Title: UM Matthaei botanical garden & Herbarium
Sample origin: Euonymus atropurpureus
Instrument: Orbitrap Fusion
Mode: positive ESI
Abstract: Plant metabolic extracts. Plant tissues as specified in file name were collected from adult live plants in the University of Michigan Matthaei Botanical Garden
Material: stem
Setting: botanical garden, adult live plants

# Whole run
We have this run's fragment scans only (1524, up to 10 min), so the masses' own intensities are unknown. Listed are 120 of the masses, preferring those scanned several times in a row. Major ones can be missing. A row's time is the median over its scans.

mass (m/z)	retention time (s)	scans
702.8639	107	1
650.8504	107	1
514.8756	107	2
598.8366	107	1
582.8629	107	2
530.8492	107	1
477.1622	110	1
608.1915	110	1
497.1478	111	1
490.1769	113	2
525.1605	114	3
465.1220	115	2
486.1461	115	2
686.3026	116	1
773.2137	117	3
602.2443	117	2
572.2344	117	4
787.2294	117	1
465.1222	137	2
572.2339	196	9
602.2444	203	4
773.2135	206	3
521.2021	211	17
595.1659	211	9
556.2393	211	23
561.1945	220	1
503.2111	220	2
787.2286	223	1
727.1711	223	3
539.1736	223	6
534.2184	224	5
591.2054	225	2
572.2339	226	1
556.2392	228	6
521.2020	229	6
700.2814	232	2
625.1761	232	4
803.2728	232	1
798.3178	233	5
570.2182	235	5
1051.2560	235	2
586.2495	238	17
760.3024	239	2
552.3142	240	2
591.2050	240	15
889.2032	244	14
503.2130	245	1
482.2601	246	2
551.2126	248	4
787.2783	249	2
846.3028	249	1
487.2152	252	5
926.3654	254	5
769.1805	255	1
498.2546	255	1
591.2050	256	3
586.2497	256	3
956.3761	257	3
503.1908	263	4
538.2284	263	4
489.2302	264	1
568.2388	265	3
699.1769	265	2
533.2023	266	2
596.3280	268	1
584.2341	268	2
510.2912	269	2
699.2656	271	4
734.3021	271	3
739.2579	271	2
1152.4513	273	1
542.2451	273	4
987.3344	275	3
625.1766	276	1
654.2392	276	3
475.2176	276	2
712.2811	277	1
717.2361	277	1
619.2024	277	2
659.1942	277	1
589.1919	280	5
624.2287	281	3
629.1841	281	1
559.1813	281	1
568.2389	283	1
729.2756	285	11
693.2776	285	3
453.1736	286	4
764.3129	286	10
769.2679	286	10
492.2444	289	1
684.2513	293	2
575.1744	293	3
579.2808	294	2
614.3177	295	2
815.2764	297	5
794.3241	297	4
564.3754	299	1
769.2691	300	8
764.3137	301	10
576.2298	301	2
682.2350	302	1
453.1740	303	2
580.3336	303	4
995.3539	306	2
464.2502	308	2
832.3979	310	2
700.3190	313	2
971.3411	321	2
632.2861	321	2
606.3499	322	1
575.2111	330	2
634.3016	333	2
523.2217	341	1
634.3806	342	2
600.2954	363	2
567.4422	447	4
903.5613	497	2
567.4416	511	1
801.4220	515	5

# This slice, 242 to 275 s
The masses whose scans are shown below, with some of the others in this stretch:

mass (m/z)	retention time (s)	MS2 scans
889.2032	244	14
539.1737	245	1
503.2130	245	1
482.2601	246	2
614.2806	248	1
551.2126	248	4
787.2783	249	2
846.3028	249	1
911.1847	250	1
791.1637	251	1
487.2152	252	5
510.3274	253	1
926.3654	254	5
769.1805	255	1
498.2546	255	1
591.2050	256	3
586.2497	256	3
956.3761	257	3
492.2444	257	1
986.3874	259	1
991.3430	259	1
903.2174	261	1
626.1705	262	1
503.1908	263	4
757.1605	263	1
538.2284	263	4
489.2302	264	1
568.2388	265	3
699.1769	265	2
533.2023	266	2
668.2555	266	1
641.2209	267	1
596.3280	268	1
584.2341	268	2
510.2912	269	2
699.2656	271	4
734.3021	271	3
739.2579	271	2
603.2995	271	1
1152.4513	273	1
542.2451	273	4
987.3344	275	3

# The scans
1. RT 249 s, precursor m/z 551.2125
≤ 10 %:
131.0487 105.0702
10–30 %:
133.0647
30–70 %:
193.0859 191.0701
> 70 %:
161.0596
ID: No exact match. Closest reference: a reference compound, COc1ccc(C(OC2OC(CO)C(O)C(O)C2O)C(CO)Oc2ccc(C=CCO)cc2OC)cc1O ([M+H-H2O]+ 521.2017), shifted by +30.0106 (+CH2O). That gives C27H35O12+. The link is tentative.
Annotated peaks: m/z 105.0702 C8H9+; m/z 131.0487 C9H7O+; m/z 133.0647 C9H9O+; m/z 161.0596 C10H9O2+; m/z 191.0701 C11H11O3+; m/z 193.0859 C11H13O3+

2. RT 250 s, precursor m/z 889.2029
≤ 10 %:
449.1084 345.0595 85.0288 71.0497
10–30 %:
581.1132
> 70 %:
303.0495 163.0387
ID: Tentatively CC1OC(Oc2c(-c3ccc(O)c(O)c3)oc3cc(OC4OC(COC(=O)C(CC(=O)O)OC(=O)C=Cc5ccc(O)c(O)c5)C(O)C(O)C4O)cc(O)c3c2=O)C(O)C(O)C1O or a related isomer (C40H40O23, [M+H]+).
Annotated peaks: m/z 85.0288 C4H5O2+; m/z 163.0387 C9H7O3+; m/z 303.0495 C15H11O7+; m/z 345.0595 C17H13O8+; m/z 581.1132 C25H25O16+

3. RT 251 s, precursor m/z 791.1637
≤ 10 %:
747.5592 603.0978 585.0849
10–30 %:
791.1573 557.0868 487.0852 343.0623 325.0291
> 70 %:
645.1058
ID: Ion formula probably C33H36NaO21+. Another ion of the same compound would help confirm this.
Annotated peaks: m/z 343.0623 C12H16NaO10+; m/z 645.1058 C27H26NaO17+; m/z 791.1573 C33H36NaO21+ (precursor)

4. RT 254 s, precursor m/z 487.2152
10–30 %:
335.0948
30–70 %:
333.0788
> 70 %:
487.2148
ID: Likely formula C21H36O11 ([M+Na]+, ion C21H36NaO11+). Likely class: Fatty Acyls.
Candidates for C21H36O11 [M+Na]+, with the chance of each: C=CC(C)(CCC=C(C)CO)OC1OC(COC2OCC(O)C(O)C2O)C(O)C(O)C1O: 0.10; C=CC(C)(CCC=C(C)CO)OC1OC(COC2OCC(O)(CO)C2O)C(O)C(O)C1O: 0.05; none of these: 0.85
Annotated peaks: m/z 333.0788 C11H18NaO10+; m/z 335.0948 C11H20NaO10+; m/z 487.2148 C21H36NaO11+ (precursor)

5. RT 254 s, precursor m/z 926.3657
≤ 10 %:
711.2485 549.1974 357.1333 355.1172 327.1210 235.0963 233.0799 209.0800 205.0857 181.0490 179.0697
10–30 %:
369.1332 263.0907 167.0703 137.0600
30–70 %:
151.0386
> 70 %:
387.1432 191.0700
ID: Likely formula C43H56O21 ([M+NH4]+, ion C43H60NO21+).
Candidates for C43H56O21 [M+NH4]+, with the chance of each: COc1cc(C(O)C(CO)Oc2c(OC)cc(C3OCC4C(c5ccc(OC6OC(CO)C(O)C(O)C6O)c(OC)c5)OCC34)cc2OC)ccc1OC1OC(CO)C(O)C(O)C1O: 0.11; none of these: 0.89
Annotated peaks: m/z 137.0600 C8H9O2+; m/z 151.0386 C8H7O3+; m/z 167.0703 C9H11O3+; m/z 179.0697 C10H11O3+; m/z 181.0490 C9H9O4+; m/z 191.0700 C11H11O3+; m/z 205.0857 C12H13O3+; m/z 209.0800 C11H13O4+; m/z 233.0799 C13H13O4+; m/z 235.0963 C13H15O4+; m/z 263.0907 C14H15O5+; m/z 327.1210 C19H19O5+; m/z 355.1172 C20H19O6+; m/z 357.1333 C20H21O6+; m/z 369.1332 C21H21O6+; m/z 387.1432 C21H23O7+; m/z 549.1974 C27H33O12+; m/z 711.2485 C33H43O17+

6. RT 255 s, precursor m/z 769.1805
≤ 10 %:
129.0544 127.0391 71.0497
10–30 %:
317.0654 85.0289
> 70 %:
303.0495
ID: Ion formula probably C33H37O21+. Likely class: Flavonoids.
Candidates for C33H38O22 [M+H-H2O]+, with the chance of each: quercetin 3-rutinoside-7-glucuronide, CC1OC(OCC2OC(Oc3c(-c4ccc(O)c(O)c4)oc4cc(OC5OC(C(=O)O)C(O)C(O)C5O)cc(O)c4c3=O)C(O)C(O)C2O)C(O)C(O)C1O: 0.11; Quercetin 3-glucuronide-7-rutinoside, CC1OC(OCC2OC(Oc3cc(O)c4c(=O)c(OC5OC(C(=O)O)C(O)C(O)C5O)c(-c5ccc(O)c(O)c5)oc4c3)C(O)C(O)C2O)C(O)C(O)C1O: 0.03; none of these: 0.86
Annotated peaks: m/z 71.0497 C4H7O+; m/z 85.0289 C4H5O2+; m/z 303.0495 C15H11O7+; m/z 317.0654 C16H13O7+

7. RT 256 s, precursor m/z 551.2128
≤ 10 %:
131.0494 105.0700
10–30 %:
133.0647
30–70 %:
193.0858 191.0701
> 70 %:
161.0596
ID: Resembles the [M+H-H2O]+ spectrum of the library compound (COc1ccc(C(OC2OC(CO)C(O)C(O)C2O)C(CO)Oc2ccc(C=CCO)cc2OC)cc1O, m/z 521.2017); the precursor differs by +CH2O. That gives C27H35O12+. The link is tentative.
Annotated peaks: m/z 105.0700 C8H9+; m/z 131.0494 C9H7O+; m/z 133.0647 C9H9O+; m/z 161.0596 C10H9O2+; m/z 191.0701 C11H11O3+; m/z 193.0858 C11H13O3+

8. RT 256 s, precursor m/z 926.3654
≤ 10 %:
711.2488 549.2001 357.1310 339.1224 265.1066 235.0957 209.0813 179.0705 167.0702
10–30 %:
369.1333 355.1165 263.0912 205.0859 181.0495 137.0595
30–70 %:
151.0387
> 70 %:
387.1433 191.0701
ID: Likely formula C43H56O21 ([M+NH4]+, ion C43H60NO21+).
Candidates for C43H56O21 [M+NH4]+, with the chance of each: COc1cc(C(O)C(CO)Oc2c(OC)cc(C3OCC4C(c5ccc(OC6OC(CO)C(O)C(O)C6O)c(OC)c5)OCC34)cc2OC)ccc1OC1OC(CO)C(O)C(O)C1O: 0.11; none of these: 0.89
Annotated peaks: m/z 137.0595 C8H9O2+; m/z 151.0387 C8H7O3+; m/z 167.0702 C9H11O3+; m/z 179.0705 C10H11O3+; m/z 181.0495 C9H9O4+; m/z 191.0701 C11H11O3+; m/z 205.0859 C12H13O3+; m/z 209.0813 C11H13O4+; m/z 235.0957 C13H15O4+; m/z 263.0912 C14H15O5+; m/z 265.1066 C14H17O5+; m/z 339.1224 C20H19O5+; m/z 355.1165 C20H19O6+; m/z 369.1333 C21H21O6+; m/z 387.1433 C21H23O7+; m/z 549.2001 C20H37O17+; m/z 711.2488 C33H43O17+

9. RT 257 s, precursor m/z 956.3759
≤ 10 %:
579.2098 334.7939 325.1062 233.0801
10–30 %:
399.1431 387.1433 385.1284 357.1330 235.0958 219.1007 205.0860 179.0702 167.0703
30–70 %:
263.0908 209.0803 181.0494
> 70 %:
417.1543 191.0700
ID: Likely formula C44H58O22 ([M+NH4]+, ion C44H62NO22+).
Annotated peaks: m/z 167.0703 C9H11O3+; m/z 179.0702 C10H11O3+; m/z 181.0494 C9H9O4+; m/z 191.0700 C11H11O3+; m/z 205.0860 C12H13O3+; m/z 209.0803 C11H13O4+; m/z 219.1007 C13H15O3+; m/z 233.0801 C13H13O4+; m/z 235.0958 C13H15O4+; m/z 263.0908 C14H15O5+; m/z 325.1062 C19H17O5+; m/z 357.1330 C20H21O6+; m/z 385.1284 C21H21O7+; m/z 387.1433 C21H23O7+; m/z 399.1431 C22H23O7+; m/z 417.1543 C22H25O8+

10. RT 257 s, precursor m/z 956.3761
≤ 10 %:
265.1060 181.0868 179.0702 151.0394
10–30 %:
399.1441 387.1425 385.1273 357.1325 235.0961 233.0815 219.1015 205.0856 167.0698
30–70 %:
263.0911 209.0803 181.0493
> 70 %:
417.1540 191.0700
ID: Likely formula C44H58O22 ([M+NH4]+, ion C44H62NO22+).
Annotated peaks: m/z 151.0394 C8H7O3+; m/z 167.0698 C9H11O3+; m/z 179.0702 C10H11O3+; m/z 181.0493 C9H9O4+; m/z 181.0868 C10H13O3+; m/z 191.0700 C11H11O3+; m/z 205.0856 C12H13O3+; m/z 209.0803 C11H13O4+; m/z 219.1015 C13H15O3+; m/z 233.0815 C13H13O4+; m/z 235.0961 C13H15O4+; m/z 263.0911 C14H15O5+; m/z 265.1060 C14H17O5+; m/z 357.1325 C20H21O6+; m/z 385.1273 C21H21O7+; m/z 387.1425 C21H23O7+; m/z 399.1441 C22H23O7+; m/z 417.1540 C22H25O8+

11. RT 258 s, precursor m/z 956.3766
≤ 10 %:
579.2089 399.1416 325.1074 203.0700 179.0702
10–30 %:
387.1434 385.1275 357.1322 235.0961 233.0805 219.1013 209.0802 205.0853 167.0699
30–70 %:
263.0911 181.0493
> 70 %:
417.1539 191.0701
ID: Likely formula C44H58O22 ([M+NH4]+, ion C44H62NO22+).
Annotated peaks: m/z 167.0699 C9H11O3+; m/z 179.0702 C10H11O3+; m/z 181.0493 C9H9O4+; m/z 191.0701 C11H11O3+; m/z 203.0700 C12H11O3+; m/z 205.0853 C12H13O3+; m/z 209.0802 C11H13O4+; m/z 219.1013 C13H15O3+; m/z 233.0805 C13H13O4+; m/z 235.0961 C13H15O4+; m/z 263.0911 C14H15O5+; m/z 325.1074 C19H17O5+; m/z 357.1322 C20H21O6+; m/z 385.1275 C21H21O7+; m/z 387.1434 C21H23O7+; m/z 399.1416 C22H23O7+; m/z 417.1539 C22H25O8+; m/z 579.2089 C28H35O13+

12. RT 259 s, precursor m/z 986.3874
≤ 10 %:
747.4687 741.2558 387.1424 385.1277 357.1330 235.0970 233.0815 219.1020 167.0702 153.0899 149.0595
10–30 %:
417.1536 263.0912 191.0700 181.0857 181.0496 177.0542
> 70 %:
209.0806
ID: Likely formula C45H60O23 ([M+NH4]+, ion C45H64NO23+).
Annotated peaks: m/z 149.0595 C9H9O2+; m/z 167.0702 C9H11O3+; m/z 177.0542 C10H9O3+; m/z 181.0496 C9H9O4+; m/z 181.0857 C10H13O3+; m/z 191.0700 C11H11O3+; m/z 209.0806 C11H13O4+; m/z 219.1020 C13H15O3+; m/z 263.0912 C14H15O5+; m/z 357.1330 C20H21O6+; m/z 385.1277 C21H21O7+; m/z 417.1536 C22H25O8+

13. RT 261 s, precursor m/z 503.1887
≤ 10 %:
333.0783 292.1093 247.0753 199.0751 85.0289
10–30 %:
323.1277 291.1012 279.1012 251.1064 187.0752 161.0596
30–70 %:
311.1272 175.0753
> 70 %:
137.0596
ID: Ion formula C26H31O10+; adduct and structure open.
Annotated peaks: m/z 85.0289 C4H5O2+; m/z 137.0596 C8H9O2+; m/z 161.0596 C10H9O2+; m/z 175.0753 C11H11O2+; m/z 187.0752 C12H11O2+; m/z 199.0751 C13H11O2+; m/z 247.0753 C17H11O2+; m/z 251.1064 C17H15O2+; m/z 279.1012 C18H15O3+; m/z 291.1012 C19H15O3+; m/z 311.1272 C19H19O4+; m/z 323.1277 C20H19O4+

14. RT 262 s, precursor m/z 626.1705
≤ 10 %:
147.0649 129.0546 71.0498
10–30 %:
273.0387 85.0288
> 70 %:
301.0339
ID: Likely formula C27H28O16 ([M+NH4]+, ion C27H32NO16+).
Annotated peaks: m/z 71.0498 C4H7O+; m/z 85.0288 C4H5O2+; m/z 129.0546 C6H9O3+; m/z 273.0387 C14H9O6+; m/z 301.0339 C15H9O7+

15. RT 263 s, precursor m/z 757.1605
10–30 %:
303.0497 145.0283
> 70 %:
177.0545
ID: Ion formula probably C35H33O19+.
Annotated peaks: m/z 145.0283 C9H5O2+; m/z 177.0545 C10H9O3+; m/z 303.0497 C15H11O7+

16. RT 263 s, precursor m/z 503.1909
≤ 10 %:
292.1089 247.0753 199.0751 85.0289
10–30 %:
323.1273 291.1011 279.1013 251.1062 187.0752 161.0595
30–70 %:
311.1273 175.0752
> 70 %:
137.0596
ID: Ion formula C26H31O10+; adduct and structure open.
Annotated peaks: m/z 85.0289 C4H5O2+; m/z 137.0596 C8H9O2+; m/z 161.0595 C10H9O2+; m/z 175.0752 C11H11O2+; m/z 187.0752 C12H11O2+; m/z 199.0751 C13H11O2+; m/z 251.1062 C17H15O2+; m/z 279.1013 C18H15O3+; m/z 291.1011 C19H15O3+; m/z 311.1273 C19H19O4+; m/z 323.1273 C20H19O4+

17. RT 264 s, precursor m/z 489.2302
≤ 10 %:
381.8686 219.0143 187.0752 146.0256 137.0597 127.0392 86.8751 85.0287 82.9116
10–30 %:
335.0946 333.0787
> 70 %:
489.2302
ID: Likely formula C21H38O11 ([M+Na]+, ion C21H38NaO11+).
Annotated peaks: m/z 85.0287 C4H5O2+; m/z 137.0597 C8H9O2+; m/z 187.0752 C12H11O2+; m/z 333.0787 C11H18NaO10+; m/z 335.0946 C11H20NaO10+; m/z 489.2302 C21H38NaO11+ (precursor)

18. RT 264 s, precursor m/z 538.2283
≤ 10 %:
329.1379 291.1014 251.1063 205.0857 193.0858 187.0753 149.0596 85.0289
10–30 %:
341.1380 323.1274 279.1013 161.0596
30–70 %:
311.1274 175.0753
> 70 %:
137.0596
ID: Level 2: Dehydrodiconiferyl alcohol 4-O-beta-D-glucopyranoside | C26H32O11 | [M+NH4]+ | COc1cc(C2Oc3c(OC)cc(C=CCO)cc3C2CO)ccc1OC1OC(CO)C(O)C(O)C1O A positional isomer or stereoisomer could give the same spectrum.
Annotated peaks: m/z 85.0289 C4H5O2+; m/z 137.0596 C8H9O2+; m/z 149.0596 C9H9O2+; m/z 161.0596 C10H9O2+; m/z 175.0753 C11H11O2+; m/z 187.0753 C12H11O2+; m/z 193.0858 C11H13O3+; m/z 205.0857 C12H13O3+; m/z 251.1063 C17H15O2+; m/z 279.1013 C18H15O3+; m/z 291.1014 C19H15O3+; m/z 311.1274 C19H19O4+; m/z 329.1379 C19H21O5+; m/z 341.1380 C20H21O5+

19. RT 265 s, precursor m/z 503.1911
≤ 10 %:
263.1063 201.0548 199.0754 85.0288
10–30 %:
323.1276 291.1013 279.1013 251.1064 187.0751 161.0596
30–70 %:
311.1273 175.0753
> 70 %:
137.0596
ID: Comes out with scan 18, and the two masses fit one molecule, C26H32O11, as [M+NH4]+ there and [M+H-H2O]+ here. The ion is then C26H31O10+.
Annotated peaks: m/z 85.0288 C4H5O2+; m/z 137.0596 C8H9O2+; m/z 161.0596 C10H9O2+; m/z 175.0753 C11H11O2+; m/z 187.0751 C12H11O2+; m/z 199.0754 C13H11O2+; m/z 201.0548 C12H9O3+; m/z 251.1064 C17H15O2+; m/z 279.1013 C18H15O3+; m/z 291.1013 C19H15O3+; m/z 311.1273 C19H19O4+; m/z 323.1276 C20H19O4+

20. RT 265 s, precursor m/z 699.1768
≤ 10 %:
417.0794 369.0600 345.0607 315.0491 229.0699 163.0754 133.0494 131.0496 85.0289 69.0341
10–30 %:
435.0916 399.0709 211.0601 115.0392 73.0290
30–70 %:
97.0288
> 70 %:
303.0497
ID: Likely formula C30H34O19 ([M+H]+, ion C30H35O19+).
Annotated peaks: m/z 73.0290 C3H5O2+; m/z 85.0289 C4H5O2+; m/z 97.0288 C5H5O2+; m/z 115.0392 C5H7O3+; m/z 131.0496 C9H7O+; m/z 133.0494 C5H9O4+; m/z 163.0754 C10H11O2+; m/z 211.0601 C10H11O5+; m/z 229.0699 C10H13O6+; m/z 303.0497 C15H11O7+; m/z 315.0491 C16H11O7+; m/z 345.0607 C17H13O8+; m/z 369.0600 C19H13O8+; m/z 399.0709 C20H15O9+; m/z 417.0794 C20H17O10+; m/z 435.0916 C20H19O11+

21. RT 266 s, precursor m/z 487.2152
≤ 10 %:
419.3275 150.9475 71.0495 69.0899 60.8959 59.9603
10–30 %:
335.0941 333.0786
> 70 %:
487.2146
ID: Ion formula C21H36NaO11+; adduct and structure open. Likely class: Fatty Acyls.
Candidates for C21H36O11 [M+Na]+, with the chance of each: C=CC(C)(CCC=C(C)CO)OC1OC(COC2OCC(O)C(O)C2O)C(O)C(O)C1O: 0.28; C=CC(C)(CCC=C(C)CO)OC1OC(COC2OCC(O)(CO)C2O)C(O)C(O)C1O: 0.10; none of these: 0.62
Annotated peaks: m/z 71.0495 C4H7O+; m/z 333.0786 C11H18NaO10+; m/z 335.0941 C11H20NaO10+; m/z 487.2146 C21H36NaO11+ (precursor)

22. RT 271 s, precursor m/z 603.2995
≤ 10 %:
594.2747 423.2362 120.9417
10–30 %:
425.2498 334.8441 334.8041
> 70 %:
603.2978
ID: Ion formula C27H48NaO13+; adduct and structure open. This scan alone may not settle the call.

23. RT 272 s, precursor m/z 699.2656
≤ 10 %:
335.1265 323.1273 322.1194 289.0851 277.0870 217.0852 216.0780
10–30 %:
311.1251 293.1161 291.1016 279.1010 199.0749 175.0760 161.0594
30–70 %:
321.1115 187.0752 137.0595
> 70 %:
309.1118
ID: Likely formula C36H42O14 ([M+H]+, ion C36H43O14+).
Annotated peaks: m/z 137.0595 C8H9O2+; m/z 161.0594 C10H9O2+; m/z 175.0760 C11H11O2+; m/z 187.0752 C12H11O2+; m/z 199.0749 C13H11O2+; m/z 217.0852 C13H13O3+; m/z 277.0870 C18H13O3+; m/z 279.1010 C18H15O3+; m/z 289.0851 C19H13O3+; m/z 291.1016 C19H15O3+; m/z 293.1161 C19H17O3+; m/z 309.1118 C19H17O4+; m/z 321.1115 C20H17O4+; m/z 323.1273 C20H19O4+; m/z 335.1265 C21H19O4+

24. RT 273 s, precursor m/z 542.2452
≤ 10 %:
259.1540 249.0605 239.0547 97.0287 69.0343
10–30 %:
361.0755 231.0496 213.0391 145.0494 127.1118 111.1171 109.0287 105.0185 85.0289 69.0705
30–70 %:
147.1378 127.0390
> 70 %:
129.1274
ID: Likely formula C22H36O14 ([M+NH4]+, ion C22H40NO14+).
Annotated peaks: m/z 69.0343 C4H5O+; m/z 69.0705 C5H9+; m/z 85.0289 C4H5O2+; m/z 97.0287 C5H5O2+; m/z 105.0185 C3H5O4+; m/z 109.0287 C6H5O2+; m/z 111.1171 C8H15+; m/z 127.0390 C6H7O3+; m/z 127.1118 C8H15O+; m/z 129.1274 C8H17O+; m/z 145.0494 C6H9O4+; m/z 147.1378 C8H19O2+; m/z 213.0391 C9H9O6+; m/z 231.0496 C9H11O7+; m/z 239.0547 C11H11O6+; m/z 249.0605 C9H13O8+; m/z 259.1540 C13H23O5+

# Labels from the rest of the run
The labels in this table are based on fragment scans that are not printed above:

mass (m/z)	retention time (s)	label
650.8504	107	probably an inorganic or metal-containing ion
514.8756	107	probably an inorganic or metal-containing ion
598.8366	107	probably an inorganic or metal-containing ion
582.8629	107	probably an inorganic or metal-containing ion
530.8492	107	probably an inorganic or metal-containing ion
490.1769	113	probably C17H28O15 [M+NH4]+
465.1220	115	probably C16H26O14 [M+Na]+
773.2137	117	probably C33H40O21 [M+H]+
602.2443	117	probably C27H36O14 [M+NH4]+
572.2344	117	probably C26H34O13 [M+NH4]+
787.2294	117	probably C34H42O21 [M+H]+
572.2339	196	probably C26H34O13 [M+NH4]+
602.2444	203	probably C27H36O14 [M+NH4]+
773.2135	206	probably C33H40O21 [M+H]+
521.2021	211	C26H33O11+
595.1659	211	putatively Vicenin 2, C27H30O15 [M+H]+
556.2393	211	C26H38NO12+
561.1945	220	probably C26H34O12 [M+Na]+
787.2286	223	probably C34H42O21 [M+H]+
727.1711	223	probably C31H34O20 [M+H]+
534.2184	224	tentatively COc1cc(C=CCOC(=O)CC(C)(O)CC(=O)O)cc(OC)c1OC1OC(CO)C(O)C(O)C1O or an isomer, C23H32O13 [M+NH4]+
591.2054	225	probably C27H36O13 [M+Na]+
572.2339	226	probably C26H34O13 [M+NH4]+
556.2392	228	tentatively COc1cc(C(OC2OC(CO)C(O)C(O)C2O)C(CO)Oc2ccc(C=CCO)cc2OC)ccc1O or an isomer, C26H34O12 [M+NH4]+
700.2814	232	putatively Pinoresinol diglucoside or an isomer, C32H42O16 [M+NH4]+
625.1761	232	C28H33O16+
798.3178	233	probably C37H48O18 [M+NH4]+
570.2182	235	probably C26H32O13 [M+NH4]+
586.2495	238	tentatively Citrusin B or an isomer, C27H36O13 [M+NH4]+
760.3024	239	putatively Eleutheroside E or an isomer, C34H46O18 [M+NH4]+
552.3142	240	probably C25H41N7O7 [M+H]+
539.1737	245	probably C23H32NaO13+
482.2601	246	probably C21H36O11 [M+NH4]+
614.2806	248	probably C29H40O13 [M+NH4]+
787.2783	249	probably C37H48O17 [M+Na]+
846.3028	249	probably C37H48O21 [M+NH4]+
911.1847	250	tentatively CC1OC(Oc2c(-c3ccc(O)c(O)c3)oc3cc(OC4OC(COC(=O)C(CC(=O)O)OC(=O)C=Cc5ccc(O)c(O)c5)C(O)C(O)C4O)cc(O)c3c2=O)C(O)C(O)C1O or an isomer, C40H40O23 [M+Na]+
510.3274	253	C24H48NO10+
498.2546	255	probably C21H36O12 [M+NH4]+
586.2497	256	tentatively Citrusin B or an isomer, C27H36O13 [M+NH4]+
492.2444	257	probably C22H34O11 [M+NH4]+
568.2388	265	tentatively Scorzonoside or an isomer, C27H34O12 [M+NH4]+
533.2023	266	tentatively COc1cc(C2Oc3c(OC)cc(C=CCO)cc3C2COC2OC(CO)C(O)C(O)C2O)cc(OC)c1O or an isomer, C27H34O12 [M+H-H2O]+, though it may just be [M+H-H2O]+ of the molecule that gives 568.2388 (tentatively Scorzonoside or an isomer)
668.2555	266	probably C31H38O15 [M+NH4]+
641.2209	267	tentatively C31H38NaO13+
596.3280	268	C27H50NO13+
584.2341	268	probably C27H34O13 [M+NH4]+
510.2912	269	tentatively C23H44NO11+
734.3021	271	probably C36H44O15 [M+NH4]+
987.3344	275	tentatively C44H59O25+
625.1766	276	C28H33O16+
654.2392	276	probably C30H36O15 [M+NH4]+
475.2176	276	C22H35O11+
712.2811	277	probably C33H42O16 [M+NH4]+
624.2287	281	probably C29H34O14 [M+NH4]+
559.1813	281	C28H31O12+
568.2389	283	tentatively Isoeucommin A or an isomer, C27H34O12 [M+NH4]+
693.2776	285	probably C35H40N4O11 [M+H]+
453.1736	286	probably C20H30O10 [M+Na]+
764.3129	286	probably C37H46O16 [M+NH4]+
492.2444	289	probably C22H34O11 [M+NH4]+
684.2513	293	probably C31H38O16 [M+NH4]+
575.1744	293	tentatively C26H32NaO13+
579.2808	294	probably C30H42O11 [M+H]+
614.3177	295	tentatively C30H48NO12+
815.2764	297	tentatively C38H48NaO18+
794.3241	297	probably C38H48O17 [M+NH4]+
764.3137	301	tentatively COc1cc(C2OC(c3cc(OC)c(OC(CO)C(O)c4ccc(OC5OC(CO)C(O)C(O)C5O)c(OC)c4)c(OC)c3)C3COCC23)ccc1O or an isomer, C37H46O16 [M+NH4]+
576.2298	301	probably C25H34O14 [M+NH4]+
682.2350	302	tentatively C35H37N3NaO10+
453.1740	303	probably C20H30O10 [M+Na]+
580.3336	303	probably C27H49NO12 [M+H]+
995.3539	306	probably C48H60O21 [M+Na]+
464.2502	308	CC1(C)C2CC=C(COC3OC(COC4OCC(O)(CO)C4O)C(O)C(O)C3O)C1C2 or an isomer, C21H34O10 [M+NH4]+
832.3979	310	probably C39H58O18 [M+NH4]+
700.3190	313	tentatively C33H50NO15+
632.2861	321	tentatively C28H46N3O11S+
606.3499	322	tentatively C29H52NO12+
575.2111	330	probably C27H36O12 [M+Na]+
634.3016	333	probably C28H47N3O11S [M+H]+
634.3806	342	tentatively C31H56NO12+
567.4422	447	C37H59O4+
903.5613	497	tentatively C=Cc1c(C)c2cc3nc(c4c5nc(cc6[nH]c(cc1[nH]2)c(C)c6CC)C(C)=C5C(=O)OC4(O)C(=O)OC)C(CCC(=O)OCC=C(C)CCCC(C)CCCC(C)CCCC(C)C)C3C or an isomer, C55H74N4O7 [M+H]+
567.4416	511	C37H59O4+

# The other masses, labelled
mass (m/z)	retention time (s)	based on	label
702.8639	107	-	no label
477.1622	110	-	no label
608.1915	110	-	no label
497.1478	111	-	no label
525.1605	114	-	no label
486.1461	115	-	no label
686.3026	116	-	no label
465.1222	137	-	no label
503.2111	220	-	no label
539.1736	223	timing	probably [M+Na]+ of the molecule that gives 534.2184 (C23H32O13)
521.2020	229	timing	probably [M+H-H2O]+ of the molecule that gives 556.2392 (C26H34O12)
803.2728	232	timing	probably [M+Na]+ of the molecule that gives 798.3178 (C37H48O18)
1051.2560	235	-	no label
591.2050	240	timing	probably [M+Na]+ of the molecule that gives 586.2495 (tentatively Citrusin B or an isomer)
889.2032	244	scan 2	tentatively CC1OC(Oc2c(-c3ccc(O)c(O)c3)oc3cc(OC4OC(COC(=O)C(CC(=O)O)OC(=O)C=Cc5ccc(O)c(O)c5)C(O)C(O)C4O)cc(O)c3c2=O)C(O)C(O)C1O or an isomer, C40H40O23 [M+H]+
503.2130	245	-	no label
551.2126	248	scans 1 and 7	C27H35O12+
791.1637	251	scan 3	tentatively C33H36NaO21+
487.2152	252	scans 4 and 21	probably C21H36O11 [M+Na]+
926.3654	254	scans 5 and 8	probably C43H56O21 [M+NH4]+
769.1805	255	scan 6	tentatively C33H37O21+
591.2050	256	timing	probably [M+Na]+ of the molecule that gives 586.2497 (tentatively Citrusin B or an isomer)
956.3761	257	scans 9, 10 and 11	probably C44H58O22 [M+NH4]+
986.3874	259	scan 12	probably C45H60O23 [M+NH4]+
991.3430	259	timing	probably [M+Na]+ of the molecule that gives 986.3874 (C45H60O23)
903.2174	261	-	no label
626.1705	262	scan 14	probably C27H28O16 [M+NH4]+
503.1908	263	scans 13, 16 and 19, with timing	probably [M+H-H2O]+ of the molecule that gives 538.2284 (C26H32O11)
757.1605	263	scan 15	tentatively C35H33O19+
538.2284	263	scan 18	putatively Dehydrodiconiferyl alcohol 4-O-beta-D-glucopyranoside or an isomer, C26H32O11 [M+NH4]+
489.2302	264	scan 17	probably C21H38O11 [M+Na]+
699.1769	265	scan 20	probably C30H34O19 [M+H]+
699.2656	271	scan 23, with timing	probably [M+H-H2O]+ of the molecule that gives 734.3021 (C36H44O15)
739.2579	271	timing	probably [M+Na]+ of the molecule that gives 734.3021 (C36H44O15)
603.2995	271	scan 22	probably C27H48NaO13+
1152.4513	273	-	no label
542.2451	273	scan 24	probably C22H36O14 [M+NH4]+
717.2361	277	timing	probably [M+Na]+ of the molecule that gives 712.2811 (C33H42O16)
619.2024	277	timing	probably [M+H-H2O]+ of the molecule that gives 654.2392 (C30H36O15)
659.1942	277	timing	probably [M+Na]+ of the molecule that gives 654.2392 (C30H36O15)
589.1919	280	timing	probably [M+H-H2O]+ of the molecule that gives 624.2287 (C29H34O14)
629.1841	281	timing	probably [M+Na]+ of the molecule that gives 624.2287 (C29H34O14)
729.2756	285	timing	probably [M+H-H2O]+ of the molecule that gives 764.3129 (C37H46O16)
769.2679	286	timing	probably [M+Na]+ of the molecule that gives 764.3129 (C37H46O16)
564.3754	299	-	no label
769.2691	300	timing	probably [M+Na]+ of the molecule that gives 764.3137 (C37H46O16)
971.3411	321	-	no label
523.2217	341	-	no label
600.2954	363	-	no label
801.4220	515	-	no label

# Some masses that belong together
- At 224 s, 2 masses probably come from one molecule, tentatively COc1cc(C=CCOC(=O)CC(C)(O)CC(=O)O)cc(OC)c1OC1OC(CO)C(O)C(O)C1O or an isomer (C23H32O13): 534.2184 [M+NH4]+ and 539.1736 [M+Na]+.
- At 228 s, 2 masses probably come from one molecule, tentatively COc1cc(C(OC2OC(CO)C(O)C(O)C2O)C(CO)Oc2ccc(C=CCO)cc2OC)ccc1O or an isomer (C26H34O12): 556.2392 [M+NH4]+ and 521.2020 [M+H-H2O]+.
- At 233 s, 2 masses probably come from one molecule, C37H48O18: 798.3178 [M+NH4]+ and 803.2728 [M+Na]+.
- At 238 s, 2 masses probably come from one molecule, tentatively Citrusin B or an isomer (C27H36O13): 586.2495 [M+NH4]+ and 591.2050 [M+Na]+.
- At 256 s, 2 masses probably come from one molecule, tentatively Citrusin B or an isomer (C27H36O13): 586.2497 [M+NH4]+ and 591.2050 [M+Na]+.
- At 259 s, 2 masses probably come from one molecule, C45H60O23: 986.3874 [M+NH4]+ and 991.3430 [M+Na]+.
- At 263 s, 2 masses probably come from one molecule, putatively Dehydrodiconiferyl alcohol 4-O-beta-D-glucopyranoside or an isomer (C26H32O11): 538.2284 [M+NH4]+ and 503.1908 [M+H-H2O]+.
- At 271 s, 3 masses probably come from one molecule, C36H44O15: 734.3021 [M+NH4]+, 739.2579 [M+Na]+ and 699.2656 [M+H-H2O]+.
- At 276 s, 3 masses probably come from one molecule, C30H36O15: 654.2392 [M+NH4]+, 659.1942 [M+Na]+ and 619.2024 [M+H-H2O]+.
- At 277 s, 2 masses probably come from one molecule, C33H42O16: 712.2811 [M+NH4]+ and 717.2361 [M+Na]+.
- At 281 s, 3 masses probably come from one molecule, C29H34O14: 624.2287 [M+NH4]+, 629.1841 [M+Na]+ and 589.1919 [M+H-H2O]+.
- At 286 s, 3 masses probably come from one molecule, C37H46O16: 764.3129 [M+NH4]+, 769.2679 [M+Na]+ and 729.2756 [M+H-H2O]+.
- At 301 s, 2 masses probably come from one molecule, tentatively COc1cc(C2OC(c3cc(OC)c(OC(CO)C(O)c4ccc(OC5OC(CO)C(O)C(O)C5O)c(OC)c4)c(OC)c3)C3COCC23)ccc1O or an isomer (C37H46O16): 764.3137 [M+NH4]+ and 769.2691 [M+Na]+.